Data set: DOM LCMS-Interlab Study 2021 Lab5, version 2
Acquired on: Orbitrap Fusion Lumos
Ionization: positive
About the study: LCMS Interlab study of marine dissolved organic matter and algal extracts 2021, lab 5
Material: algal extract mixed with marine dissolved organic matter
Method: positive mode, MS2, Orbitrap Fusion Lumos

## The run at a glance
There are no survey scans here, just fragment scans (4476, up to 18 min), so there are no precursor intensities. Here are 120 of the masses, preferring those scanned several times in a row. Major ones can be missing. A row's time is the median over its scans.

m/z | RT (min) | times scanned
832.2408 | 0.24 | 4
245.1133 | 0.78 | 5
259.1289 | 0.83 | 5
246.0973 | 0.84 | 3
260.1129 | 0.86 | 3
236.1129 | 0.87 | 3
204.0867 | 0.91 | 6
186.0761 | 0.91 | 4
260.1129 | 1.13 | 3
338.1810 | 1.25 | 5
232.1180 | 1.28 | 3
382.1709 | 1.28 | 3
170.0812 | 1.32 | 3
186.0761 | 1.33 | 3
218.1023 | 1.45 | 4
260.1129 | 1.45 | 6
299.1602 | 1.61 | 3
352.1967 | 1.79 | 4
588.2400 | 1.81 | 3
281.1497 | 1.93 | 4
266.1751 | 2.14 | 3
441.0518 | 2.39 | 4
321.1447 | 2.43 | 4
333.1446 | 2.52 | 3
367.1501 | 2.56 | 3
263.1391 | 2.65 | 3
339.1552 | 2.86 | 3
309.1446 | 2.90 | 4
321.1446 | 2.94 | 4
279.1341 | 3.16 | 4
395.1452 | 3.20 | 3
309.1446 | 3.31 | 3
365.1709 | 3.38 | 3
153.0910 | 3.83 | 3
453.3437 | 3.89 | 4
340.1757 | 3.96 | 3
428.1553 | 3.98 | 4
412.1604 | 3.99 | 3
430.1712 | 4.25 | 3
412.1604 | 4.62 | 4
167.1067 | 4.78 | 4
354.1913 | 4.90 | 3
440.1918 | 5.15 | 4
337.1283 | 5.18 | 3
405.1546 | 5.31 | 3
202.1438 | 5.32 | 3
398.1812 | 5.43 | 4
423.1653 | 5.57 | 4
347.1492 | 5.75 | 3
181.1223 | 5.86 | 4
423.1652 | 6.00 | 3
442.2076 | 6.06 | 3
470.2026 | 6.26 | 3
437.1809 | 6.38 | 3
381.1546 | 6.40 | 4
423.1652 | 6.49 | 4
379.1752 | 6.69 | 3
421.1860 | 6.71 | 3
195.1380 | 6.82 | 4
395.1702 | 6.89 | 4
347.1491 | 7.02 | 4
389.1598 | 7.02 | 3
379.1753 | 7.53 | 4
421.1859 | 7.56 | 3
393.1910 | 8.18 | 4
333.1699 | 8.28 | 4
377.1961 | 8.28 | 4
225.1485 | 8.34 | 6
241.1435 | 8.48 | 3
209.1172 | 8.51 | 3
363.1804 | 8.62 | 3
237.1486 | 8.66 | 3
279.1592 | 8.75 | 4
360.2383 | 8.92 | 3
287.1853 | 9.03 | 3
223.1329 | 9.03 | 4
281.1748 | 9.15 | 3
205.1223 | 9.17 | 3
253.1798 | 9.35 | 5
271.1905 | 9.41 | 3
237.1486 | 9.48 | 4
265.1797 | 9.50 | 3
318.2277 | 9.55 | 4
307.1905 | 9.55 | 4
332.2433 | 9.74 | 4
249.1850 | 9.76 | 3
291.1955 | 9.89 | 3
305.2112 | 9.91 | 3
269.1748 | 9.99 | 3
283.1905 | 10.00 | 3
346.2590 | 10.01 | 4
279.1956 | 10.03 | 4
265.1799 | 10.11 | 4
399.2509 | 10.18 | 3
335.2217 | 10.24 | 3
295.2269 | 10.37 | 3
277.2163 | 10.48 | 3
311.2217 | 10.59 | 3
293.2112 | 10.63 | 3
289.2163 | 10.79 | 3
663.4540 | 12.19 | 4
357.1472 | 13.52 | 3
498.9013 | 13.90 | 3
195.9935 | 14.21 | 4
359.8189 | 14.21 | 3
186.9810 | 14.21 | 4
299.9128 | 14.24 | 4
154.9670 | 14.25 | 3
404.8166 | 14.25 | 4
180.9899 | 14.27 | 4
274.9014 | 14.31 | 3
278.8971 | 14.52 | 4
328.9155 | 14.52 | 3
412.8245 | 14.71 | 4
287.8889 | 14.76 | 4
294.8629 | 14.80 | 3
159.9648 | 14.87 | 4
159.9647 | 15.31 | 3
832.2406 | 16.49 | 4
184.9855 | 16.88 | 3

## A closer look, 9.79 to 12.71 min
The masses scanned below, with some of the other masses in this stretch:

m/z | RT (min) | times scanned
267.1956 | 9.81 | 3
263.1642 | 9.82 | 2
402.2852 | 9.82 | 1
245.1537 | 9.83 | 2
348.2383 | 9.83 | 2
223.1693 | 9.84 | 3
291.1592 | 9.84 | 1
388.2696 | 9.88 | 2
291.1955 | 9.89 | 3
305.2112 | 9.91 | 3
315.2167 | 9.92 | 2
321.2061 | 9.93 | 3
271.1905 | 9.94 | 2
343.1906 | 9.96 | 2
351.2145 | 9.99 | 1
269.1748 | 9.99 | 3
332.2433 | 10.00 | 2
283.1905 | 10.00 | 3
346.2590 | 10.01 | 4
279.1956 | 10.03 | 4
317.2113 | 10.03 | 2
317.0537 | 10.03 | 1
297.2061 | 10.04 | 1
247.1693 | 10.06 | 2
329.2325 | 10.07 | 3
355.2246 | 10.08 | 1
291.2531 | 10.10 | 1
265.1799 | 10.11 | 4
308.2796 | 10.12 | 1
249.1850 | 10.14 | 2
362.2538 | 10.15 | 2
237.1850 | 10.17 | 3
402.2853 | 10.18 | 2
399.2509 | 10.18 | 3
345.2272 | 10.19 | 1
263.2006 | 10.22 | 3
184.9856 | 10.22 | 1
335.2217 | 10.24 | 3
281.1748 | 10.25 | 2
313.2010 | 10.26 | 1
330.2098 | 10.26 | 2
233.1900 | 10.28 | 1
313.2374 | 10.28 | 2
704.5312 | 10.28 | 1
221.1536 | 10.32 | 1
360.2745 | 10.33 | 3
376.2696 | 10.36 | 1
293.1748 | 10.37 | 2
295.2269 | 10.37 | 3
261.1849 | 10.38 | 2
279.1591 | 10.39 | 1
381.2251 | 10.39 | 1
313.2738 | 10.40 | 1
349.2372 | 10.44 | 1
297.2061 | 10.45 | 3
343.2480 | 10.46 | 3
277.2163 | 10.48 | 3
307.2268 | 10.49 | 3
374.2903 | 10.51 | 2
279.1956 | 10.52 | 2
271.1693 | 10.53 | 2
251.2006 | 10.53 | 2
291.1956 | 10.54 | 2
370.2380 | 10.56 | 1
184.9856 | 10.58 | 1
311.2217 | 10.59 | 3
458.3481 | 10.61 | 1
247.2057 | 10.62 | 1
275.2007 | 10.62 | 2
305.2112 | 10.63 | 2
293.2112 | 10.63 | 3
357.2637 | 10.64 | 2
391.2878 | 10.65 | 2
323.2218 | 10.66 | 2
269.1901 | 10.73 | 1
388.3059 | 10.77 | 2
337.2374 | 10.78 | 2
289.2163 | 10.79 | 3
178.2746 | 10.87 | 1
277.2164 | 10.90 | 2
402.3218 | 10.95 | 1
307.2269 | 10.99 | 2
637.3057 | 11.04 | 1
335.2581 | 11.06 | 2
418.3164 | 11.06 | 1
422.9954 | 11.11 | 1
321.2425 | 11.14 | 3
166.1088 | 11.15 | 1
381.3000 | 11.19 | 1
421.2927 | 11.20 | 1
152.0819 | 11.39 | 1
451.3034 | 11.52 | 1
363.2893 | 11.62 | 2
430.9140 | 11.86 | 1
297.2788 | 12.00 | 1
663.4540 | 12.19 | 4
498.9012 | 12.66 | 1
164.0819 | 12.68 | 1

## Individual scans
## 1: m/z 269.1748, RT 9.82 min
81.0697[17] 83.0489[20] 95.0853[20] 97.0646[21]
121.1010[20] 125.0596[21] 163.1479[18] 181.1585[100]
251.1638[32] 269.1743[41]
Ion formula C15H25O4+; adduct and structure open.
Peak formulas, by exact mass:
  81.0697: C6H9+
  83.0489: C5H7O+
  95.0853: C7H11+
  97.0646: C6H9O+
  121.1010: C9H13+
  125.0596: C7H9O2+
  163.1479: C12H19+
  181.1585: C12H21O+
  251.1638: C15H23O3+
  269.1743: C15H25O4+ (precursor)

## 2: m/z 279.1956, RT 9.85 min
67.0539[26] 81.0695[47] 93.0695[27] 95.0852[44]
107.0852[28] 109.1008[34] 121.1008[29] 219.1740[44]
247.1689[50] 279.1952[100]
Ion formula C17H27O3+; adduct and structure open.
Peak formulas, by exact mass:
  67.0539: C5H7+
  81.0695: C6H9+
  93.0695: C7H9+
  95.0852: C7H11+
  107.0852: C8H11+
  109.1008: C8H13+
  121.1008: C9H13+
  219.1740: C15H23O+
  247.1689: C16H23O2+
  279.1952: C17H27O3+ (precursor)

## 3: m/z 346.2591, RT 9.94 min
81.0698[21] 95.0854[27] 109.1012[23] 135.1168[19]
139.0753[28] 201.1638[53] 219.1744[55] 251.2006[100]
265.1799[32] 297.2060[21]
Ion formula C18H36NO5+; adduct and structure open.
Peak formulas, by exact mass:
  81.0698: C6H9+
  95.0854: C7H11+
  109.1012: C8H13+
  135.1168: C10H15+
  139.0753: C8H11O2+
  201.1638: C15H21+
  219.1744: C15H23O+
  251.2006: C16H27O2+
  265.1799: C16H25O3+
  297.2060: C17H29O4+

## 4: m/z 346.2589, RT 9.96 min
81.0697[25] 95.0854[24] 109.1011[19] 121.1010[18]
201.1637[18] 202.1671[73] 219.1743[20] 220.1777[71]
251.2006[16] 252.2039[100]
Ion C18H36NO5+, likely [M+NH4]+ of C18H32O5; structure open. Some main peaks are unassigned, so the spectrum may be mixed.

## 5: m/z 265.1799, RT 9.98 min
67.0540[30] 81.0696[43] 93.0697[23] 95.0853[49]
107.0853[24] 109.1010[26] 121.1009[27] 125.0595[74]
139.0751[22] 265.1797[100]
Ion formula C16H25O3+; adduct and structure open.
Peak formulas, by exact mass:
  67.0540: C5H7+
  81.0696: C6H9+
  93.0697: C7H9+
  95.0853: C7H11+
  107.0853: C8H11+
  109.1010: C8H13+
  121.1009: C9H13+
  125.0595: C7H9O2+
  139.0751: C8H11O2+
  265.1797: C16H25O3+ (precursor)

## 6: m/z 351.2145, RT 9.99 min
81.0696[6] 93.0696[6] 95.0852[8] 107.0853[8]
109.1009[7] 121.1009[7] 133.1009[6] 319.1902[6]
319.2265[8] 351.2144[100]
Elutes with scan 4, and together they fit one molecule, C18H32O5, as [M+NH4]+ there and [M+Na]+ here. The ion is then C18H32NaO5+.
Peak formulas, by exact mass:
  81.0696: C6H9+
  93.0696: C7H9+
  95.0852: C7H11+
  107.0853: C8H11+
  109.1009: C8H13+
  121.1009: C9H13+
  133.1009: C10H13+
  351.2144: C18H32NaO5+ (precursor)

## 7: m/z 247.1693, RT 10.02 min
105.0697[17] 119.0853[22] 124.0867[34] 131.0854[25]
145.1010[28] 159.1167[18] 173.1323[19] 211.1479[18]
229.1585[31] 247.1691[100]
Ion formula C16H23O2+; adduct and structure open.
Peak formulas, by exact mass:
  105.0697: C8H9+
  119.0853: C9H11+
  131.0854: C10H11+
  145.1010: C11H13+
  159.1167: C12H15+
  173.1323: C13H17+
  211.1479: C16H19+
  229.1585: C16H21O+
  247.1691: C16H23O2+ (precursor)

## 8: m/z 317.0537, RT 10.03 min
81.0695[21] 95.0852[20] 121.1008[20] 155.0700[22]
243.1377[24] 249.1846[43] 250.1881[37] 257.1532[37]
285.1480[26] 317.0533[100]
Fragments with one fitting formula: 155.0700 C8H11O3+, 95.0852 C7H11+, 81.0695 C6H9+.

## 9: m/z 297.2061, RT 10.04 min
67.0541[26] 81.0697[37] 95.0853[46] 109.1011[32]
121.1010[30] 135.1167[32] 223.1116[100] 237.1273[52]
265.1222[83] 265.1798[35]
Ion formula C17H29O4+; adduct and structure open. This scan alone may not settle the call.
Peak formulas, by exact mass:
  67.0541: C5H7+
  81.0697: C6H9+
  95.0853: C7H11+
  109.1011: C8H13+
  121.1010: C9H13+
  135.1167: C10H15+
  265.1798: C16H25O3+

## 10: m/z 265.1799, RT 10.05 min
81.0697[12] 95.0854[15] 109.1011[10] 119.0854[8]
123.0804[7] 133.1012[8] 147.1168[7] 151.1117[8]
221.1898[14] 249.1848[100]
Ion formula C16H25O3+; adduct and structure open. This scan alone may not settle the call.

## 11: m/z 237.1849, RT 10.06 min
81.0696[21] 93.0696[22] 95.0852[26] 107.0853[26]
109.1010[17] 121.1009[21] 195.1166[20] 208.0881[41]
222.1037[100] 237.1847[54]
Ion C15H25O2+, likely [M+H]+ of C15H24O2; structure open.
Peak formulas, by exact mass:
  81.0696: C6H9+
  93.0696: C7H9+
  95.0852: C7H11+
  107.0853: C8H11+
  109.1010: C8H13+
  121.1009: C9H13+
  237.1847: C15H25O2+ (precursor)

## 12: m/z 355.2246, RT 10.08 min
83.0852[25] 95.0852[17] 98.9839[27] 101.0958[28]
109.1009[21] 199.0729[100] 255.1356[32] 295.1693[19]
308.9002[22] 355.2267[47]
Ion formula probably C23H31O3+.

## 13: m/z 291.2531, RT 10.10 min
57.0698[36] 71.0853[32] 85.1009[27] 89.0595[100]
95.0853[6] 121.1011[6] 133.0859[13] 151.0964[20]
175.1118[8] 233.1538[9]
[M+H]+ of C16H34O4; a weak lead is 2-[2-(2-decoxyethoxy)ethoxy]ethanol, CCCCCCCCCCOCCOCCOCCO or something close to it.
Peak formulas, by exact mass:
  57.0698: C4H9+
  71.0853: C5H11+
  85.1009: C6H13+
  95.0853: C7H11+
  121.1011: C9H13+
  151.0964: C6H15O4+

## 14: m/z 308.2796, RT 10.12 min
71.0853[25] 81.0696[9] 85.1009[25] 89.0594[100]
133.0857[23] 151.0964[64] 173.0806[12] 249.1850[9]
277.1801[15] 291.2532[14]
Comes out with scan 13, and together they fit one molecule, C16H34O4, as [M+H]+ there and [M+NH4]+ here. [M+NH4]+ of C16H34O4; a weak lead is 2-[2-(2-decoxyethoxy)ethoxy]ethanol, CCCCCCCCCCOCCOCCOCCO or something close to it. Class: Organooxygen compounds.
Peak formulas, by exact mass:
  71.0853: C5H11+
  81.0696: C6H9+
  85.1009: C6H13+
  151.0964: C6H15O4+
  291.2532: C16H35O4+

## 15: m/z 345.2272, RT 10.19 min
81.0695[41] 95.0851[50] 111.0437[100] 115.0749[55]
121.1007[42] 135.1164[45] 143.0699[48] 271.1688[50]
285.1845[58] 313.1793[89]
Ion formula probably C18H33O6+.
Peak formulas, by exact mass:
  81.0695: C6H9+
  95.0851: C7H11+
  111.0437: C6H7O2+
  115.0749: C6H11O2+
  121.1007: C9H13+
  135.1164: C10H15+
  143.0699: C7H11O3+

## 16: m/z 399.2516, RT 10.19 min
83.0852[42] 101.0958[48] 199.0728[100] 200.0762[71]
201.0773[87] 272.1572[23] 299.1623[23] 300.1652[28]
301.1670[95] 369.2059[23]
Ion formula probably C18H40O7P+. This scan alone may not settle the call.

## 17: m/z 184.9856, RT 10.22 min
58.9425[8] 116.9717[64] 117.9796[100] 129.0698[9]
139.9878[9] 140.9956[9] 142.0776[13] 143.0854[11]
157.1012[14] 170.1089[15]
Reads as inorganic or metal-containing ion.

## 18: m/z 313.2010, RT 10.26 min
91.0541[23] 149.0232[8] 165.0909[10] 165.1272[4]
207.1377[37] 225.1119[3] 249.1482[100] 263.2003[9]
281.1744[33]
Ion C17H29O5+, likely [M+H]+ of C17H28O5; structure open.
Peak formulas, by exact mass:
  91.0541: C7H7+
  149.0232: C8H5O3+
  165.0909: C10H13O2+
  207.1377: C13H19O2+
  249.1482: C15H21O3+
  281.1744: C16H25O4+

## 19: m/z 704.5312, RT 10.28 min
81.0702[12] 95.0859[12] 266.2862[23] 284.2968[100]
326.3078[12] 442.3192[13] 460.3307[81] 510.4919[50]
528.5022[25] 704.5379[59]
Fragments with one fitting formula: 81.0702 C6H9+.

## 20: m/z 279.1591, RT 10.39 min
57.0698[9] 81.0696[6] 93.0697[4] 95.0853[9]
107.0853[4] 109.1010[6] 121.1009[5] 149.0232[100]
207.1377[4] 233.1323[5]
Ion C16H23O4+, likely [M+H]+ of C16H22O4; structure open. Class: Benzene and substituted derivatives.
Peak formulas, by exact mass:
  57.0698: C4H9+
  81.0696: C6H9+
  95.0853: C7H11+
  107.0853: C8H11+
  109.1010: C8H13+
  121.1009: C9H13+
  149.0232: C8H5O3+
  207.1377: C13H19O2+

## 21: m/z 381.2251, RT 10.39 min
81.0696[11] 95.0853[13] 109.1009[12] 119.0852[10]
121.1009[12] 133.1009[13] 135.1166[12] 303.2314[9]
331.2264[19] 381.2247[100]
Ion C19H34NaO6+, likely [M+Na]+ of C19H34O6; structure open. Another ion of the same compound would help confirm this.
Peak formulas, by exact mass:
  81.0696: C6H9+
  95.0853: C7H11+
  109.1009: C8H13+
  119.0852: C9H11+
  121.1009: C9H13+
  133.1009: C10H13+
  135.1166: C10H15+
  381.2247: C19H34NaO6+ (precursor)

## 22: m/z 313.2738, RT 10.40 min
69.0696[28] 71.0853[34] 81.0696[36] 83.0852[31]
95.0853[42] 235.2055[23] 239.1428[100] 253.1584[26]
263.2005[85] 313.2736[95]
Ion formula C19H37O3+; adduct and structure open.
Peak formulas, by exact mass:
  69.0696: C5H9+
  71.0853: C5H11+
  81.0696: C6H9+
  83.0852: C6H11+
  95.0853: C7H11+
  235.2055: C16H27O+
  313.2736: C19H37O3+ (precursor)

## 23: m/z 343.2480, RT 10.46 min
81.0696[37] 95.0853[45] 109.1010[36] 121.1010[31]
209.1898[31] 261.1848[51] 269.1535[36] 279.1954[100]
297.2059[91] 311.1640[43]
Ion C19H35O5+, likely [M+H]+ of C19H34O5; structure open.
Peak formulas, by exact mass:
  81.0696: C6H9+
  95.0853: C7H11+
  109.1010: C8H13+
  121.1010: C9H13+
  209.1898: C14H25O+
  261.1848: C17H25O2+
  279.1954: C17H27O3+
  297.2059: C17H29O4+

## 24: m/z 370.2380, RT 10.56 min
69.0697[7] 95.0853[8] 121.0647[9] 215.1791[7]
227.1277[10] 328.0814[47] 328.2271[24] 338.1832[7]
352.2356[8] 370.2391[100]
Ion formula probably C23H32NO3+.
Peak formulas, by exact mass:
  69.0697: C5H9+
  95.0853: C7H11+
  121.0647: C8H9O+
  215.1791: C16H23+
  328.2271: C21H30NO2+
  370.2391: C23H32NO3+ (precursor)

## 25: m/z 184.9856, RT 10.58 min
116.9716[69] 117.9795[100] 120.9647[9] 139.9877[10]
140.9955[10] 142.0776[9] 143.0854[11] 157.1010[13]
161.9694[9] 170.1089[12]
Reads as inorganic or metal-containing ion.

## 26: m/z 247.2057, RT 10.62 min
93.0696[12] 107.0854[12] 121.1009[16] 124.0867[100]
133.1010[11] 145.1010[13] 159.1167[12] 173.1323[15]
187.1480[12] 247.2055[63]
Ion formula C17H27O+; adduct and structure open.
Peak formulas, by exact mass:
  93.0696: C7H9+
  107.0854: C8H11+
  121.1009: C9H13+
  133.1010: C10H13+
  145.1010: C11H13+
  159.1167: C12H15+
  173.1323: C13H17+
  187.1480: C14H19+
  247.2055: C17H27O+ (precursor)

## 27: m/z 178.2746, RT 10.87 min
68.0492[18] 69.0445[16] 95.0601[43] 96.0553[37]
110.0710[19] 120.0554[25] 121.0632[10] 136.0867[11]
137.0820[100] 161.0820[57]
Unknown.

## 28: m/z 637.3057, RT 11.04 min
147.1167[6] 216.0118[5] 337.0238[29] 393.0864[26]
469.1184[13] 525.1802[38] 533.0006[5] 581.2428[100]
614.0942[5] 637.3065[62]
Neutral losses: C4H8 to 581.2428. Fragments with one fitting formula: 147.1167 C11H15+. Candidate ion formulas, none certain: C29H49O15+, score 0.41.

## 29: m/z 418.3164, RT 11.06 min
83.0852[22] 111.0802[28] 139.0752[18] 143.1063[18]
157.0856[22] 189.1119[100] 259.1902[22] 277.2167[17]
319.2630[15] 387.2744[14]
Ion C22H44NO6+, likely [M+NH4]+ of C22H40O6; structure open.
Peak formulas, by exact mass:
  83.0852: C6H11+
  111.0802: C7H11O+
  139.0752: C8H11O2+
  143.1063: C8H15O2+
  157.0856: C8H13O3+
  189.1119: C9H17O4+
  259.1902: C14H27O4+
  319.2630: C21H35O2+
  387.2744: C21H39O6+

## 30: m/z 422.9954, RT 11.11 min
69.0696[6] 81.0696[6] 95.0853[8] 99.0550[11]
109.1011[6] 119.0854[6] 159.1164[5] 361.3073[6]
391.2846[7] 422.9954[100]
Fragments with one fitting formula: 159.1164 C12H15+, 119.0854 C9H11+, 109.1011 C8H13+, 99.0550 C4H7N2O+, 95.0853 C7H11+, 81.0696 C6H9+, 69.0696 C5H9+.

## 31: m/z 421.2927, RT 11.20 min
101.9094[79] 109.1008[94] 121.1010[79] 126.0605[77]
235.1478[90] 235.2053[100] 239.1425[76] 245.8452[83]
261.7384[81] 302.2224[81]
Ion formula probably C23H42NaO5+. This scan alone may not settle the call. Some main peaks are unassigned, so the spectrum may be mixed.

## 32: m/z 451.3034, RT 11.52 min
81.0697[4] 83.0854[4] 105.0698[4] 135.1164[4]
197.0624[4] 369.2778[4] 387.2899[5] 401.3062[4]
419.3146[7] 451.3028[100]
Ion formula C24H44NaO6+; adduct and structure open. Another ion of the same compound would help confirm this.

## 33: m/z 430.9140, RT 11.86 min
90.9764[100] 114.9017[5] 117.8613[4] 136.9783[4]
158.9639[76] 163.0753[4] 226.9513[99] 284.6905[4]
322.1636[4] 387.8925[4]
Reads as salt cluster ion.

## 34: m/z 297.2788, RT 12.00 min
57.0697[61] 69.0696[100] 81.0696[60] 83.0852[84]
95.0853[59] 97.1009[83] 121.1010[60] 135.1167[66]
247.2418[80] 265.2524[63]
A weak lead: FA 18:1 methyl ester, C19H36O2, [M+H]+.
Peak formulas, by exact mass:
  57.0697: C4H9+
  69.0696: C5H9+
  81.0696: C6H9+
  83.0852: C6H11+
  95.0853: C7H11+
  97.1009: C7H13+
  121.1010: C9H13+
  135.1167: C10H15+
  247.2418: C18H31+
  265.2524: C18H33O+

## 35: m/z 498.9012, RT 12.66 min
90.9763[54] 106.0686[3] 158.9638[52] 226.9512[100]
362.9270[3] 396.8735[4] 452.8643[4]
Reads as salt cluster ion.

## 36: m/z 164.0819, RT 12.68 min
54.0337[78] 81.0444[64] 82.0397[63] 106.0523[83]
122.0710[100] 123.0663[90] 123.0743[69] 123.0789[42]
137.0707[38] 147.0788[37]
Ion C8H10N3O+, likely [M+H]+ of C8H9N3O; structure open.
Peak formulas, by exact mass:
  54.0337: C3H4N+
  81.0444: C4H5N2+
  82.0397: C3H4N3+
  106.0523: C6H6N2+•
  122.0710: C6H8N3+
  123.0789: C6H9N3+•
  137.0707: C7H9N2O+
  147.0788: C8H9N3+•

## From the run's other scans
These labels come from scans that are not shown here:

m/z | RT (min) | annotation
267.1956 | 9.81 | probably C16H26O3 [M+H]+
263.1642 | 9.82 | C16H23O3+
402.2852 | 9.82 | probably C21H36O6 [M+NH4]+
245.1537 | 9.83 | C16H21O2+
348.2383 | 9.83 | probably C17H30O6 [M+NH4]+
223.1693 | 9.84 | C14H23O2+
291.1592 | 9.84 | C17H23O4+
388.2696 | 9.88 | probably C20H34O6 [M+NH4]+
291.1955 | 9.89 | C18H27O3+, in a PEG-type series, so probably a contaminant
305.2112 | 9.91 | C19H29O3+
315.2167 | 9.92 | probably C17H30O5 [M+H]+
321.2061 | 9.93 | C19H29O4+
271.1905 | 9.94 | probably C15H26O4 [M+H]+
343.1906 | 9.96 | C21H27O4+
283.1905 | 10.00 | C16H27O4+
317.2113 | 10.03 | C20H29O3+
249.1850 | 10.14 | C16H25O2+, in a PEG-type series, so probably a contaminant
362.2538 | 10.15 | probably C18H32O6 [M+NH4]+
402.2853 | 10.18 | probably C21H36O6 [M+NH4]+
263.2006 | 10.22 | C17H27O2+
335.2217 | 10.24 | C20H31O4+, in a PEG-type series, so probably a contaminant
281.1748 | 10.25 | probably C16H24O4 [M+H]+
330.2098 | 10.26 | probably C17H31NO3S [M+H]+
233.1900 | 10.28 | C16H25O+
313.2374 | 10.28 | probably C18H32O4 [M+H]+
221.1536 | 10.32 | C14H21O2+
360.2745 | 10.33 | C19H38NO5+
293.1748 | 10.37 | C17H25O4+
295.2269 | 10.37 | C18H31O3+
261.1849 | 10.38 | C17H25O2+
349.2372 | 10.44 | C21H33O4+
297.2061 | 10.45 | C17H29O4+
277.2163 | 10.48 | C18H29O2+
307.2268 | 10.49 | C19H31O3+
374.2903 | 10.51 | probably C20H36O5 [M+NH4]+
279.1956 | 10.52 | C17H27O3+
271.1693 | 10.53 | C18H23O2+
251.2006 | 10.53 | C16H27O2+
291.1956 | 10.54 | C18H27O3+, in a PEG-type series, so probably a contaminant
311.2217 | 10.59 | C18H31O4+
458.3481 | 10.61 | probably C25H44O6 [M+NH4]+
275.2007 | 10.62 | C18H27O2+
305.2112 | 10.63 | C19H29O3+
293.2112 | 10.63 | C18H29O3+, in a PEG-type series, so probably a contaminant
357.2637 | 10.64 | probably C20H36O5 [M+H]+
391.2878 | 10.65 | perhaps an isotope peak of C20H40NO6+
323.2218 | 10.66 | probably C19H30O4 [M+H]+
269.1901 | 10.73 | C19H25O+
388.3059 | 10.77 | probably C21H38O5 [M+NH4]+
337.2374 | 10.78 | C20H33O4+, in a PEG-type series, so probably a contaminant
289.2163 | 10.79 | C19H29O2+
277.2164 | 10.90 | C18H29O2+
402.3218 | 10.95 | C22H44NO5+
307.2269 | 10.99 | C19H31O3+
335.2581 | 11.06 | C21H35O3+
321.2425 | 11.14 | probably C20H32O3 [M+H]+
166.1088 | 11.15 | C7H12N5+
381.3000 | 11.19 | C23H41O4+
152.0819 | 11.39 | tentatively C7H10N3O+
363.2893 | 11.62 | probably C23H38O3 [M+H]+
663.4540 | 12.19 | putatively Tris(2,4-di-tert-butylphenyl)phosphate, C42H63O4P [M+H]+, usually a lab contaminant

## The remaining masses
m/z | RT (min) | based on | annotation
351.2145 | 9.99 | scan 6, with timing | probably [M+Na]+ of the molecule that gives 346.2590 (C18H32O5)
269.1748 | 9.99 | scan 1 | C15H25O4+
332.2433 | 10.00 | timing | probably [M+NH4]+ of the molecule that gives 315.2167 (C17H30O5)
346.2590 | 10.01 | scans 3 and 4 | probably C18H32O5 [M+NH4]+ (the spectrum may be mixed)
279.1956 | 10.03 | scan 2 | C17H27O3+
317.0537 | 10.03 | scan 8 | unassigned
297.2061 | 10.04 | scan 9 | probably C17H29O4+
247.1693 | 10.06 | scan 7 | C16H23O2+, in a PEG-type series, so probably a contaminant
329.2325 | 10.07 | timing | probably [M+H]+ of the molecule that gives 346.2590 (C18H32O5)
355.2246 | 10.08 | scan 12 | tentatively C23H31O3+
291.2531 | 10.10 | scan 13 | tentatively 2-[2-(2-decoxyethoxy)ethoxy]ethanol or an isomer, C16H34O4 [M+H]+, usually a lab contaminant
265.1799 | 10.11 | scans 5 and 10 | C16H25O3+
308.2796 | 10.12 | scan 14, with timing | probably [M+NH4]+ of the molecule that gives 291.2531 (tentatively 2-[2-(2-decoxyethoxy)ethoxy]ethanol or an isomer), usually a lab contaminant
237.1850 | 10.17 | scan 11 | probably C15H24O2 [M+H]+
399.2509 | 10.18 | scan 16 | tentatively C18H40O7P+
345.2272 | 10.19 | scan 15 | tentatively C18H33O6+
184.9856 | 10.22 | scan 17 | probably an inorganic or metal-containing ion
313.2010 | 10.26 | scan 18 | probably C17H28O5 [M+H]+
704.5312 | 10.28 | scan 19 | unassigned
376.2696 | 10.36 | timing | probably [M+NH4]+ of the molecule that gives 381.2251 (C19H34O6)
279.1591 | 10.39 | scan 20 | probably C16H22O4 [M+H]+
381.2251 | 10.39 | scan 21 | probably C19H34O6 [M+Na]+
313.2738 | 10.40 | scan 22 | C19H37O3+
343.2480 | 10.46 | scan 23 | probably C19H34O5 [M+H]+
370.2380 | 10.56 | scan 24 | tentatively C23H32NO3+
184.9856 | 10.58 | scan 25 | probably an inorganic or metal-containing ion
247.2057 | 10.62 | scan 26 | C17H27O+
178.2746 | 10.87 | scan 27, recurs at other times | unassigned (perhaps background, or a peak's tail)
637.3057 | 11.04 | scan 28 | unassigned
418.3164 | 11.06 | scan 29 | probably C22H40O6 [M+NH4]+
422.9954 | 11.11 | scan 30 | unassigned
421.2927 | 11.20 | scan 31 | tentatively C23H42NaO5+ (the spectrum may be mixed)
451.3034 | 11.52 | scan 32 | probably C24H44NaO6+
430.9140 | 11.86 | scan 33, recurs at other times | probably a salt cluster ion (perhaps background, or a peak's tail)
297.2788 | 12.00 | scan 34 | tentatively FA 18:1 methyl ester, C19H36O2 [M+H]+
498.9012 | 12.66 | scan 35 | probably a salt cluster ion
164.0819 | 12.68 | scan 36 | probably C8H9N3O [M+H]+

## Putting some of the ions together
- At 9.92 min, 2 masses probably come from one molecule, C17H30O5: 315.2167 [M+H]+ and 332.2433 [M+NH4]+.
- At 10.01 min, 3 masses probably come from one molecule, C18H32O5: 346.2590 [M+NH4]+, 329.2325 [M+H]+ and 351.2145 [M+Na]+.
- At 10.10 min, 2 masses probably come from one molecule, tentatively 2-[2-(2-decoxyethoxy)ethoxy]ethanol or an isomer (C16H34O4), usually a lab contaminant: 291.2531 [M+H]+ and 308.2796 [M+NH4]+.
- At 10.39 min, 2 masses probably come from one molecule, C19H34O6: 381.2251 [M+Na]+ and 376.2696 [M+NH4]+.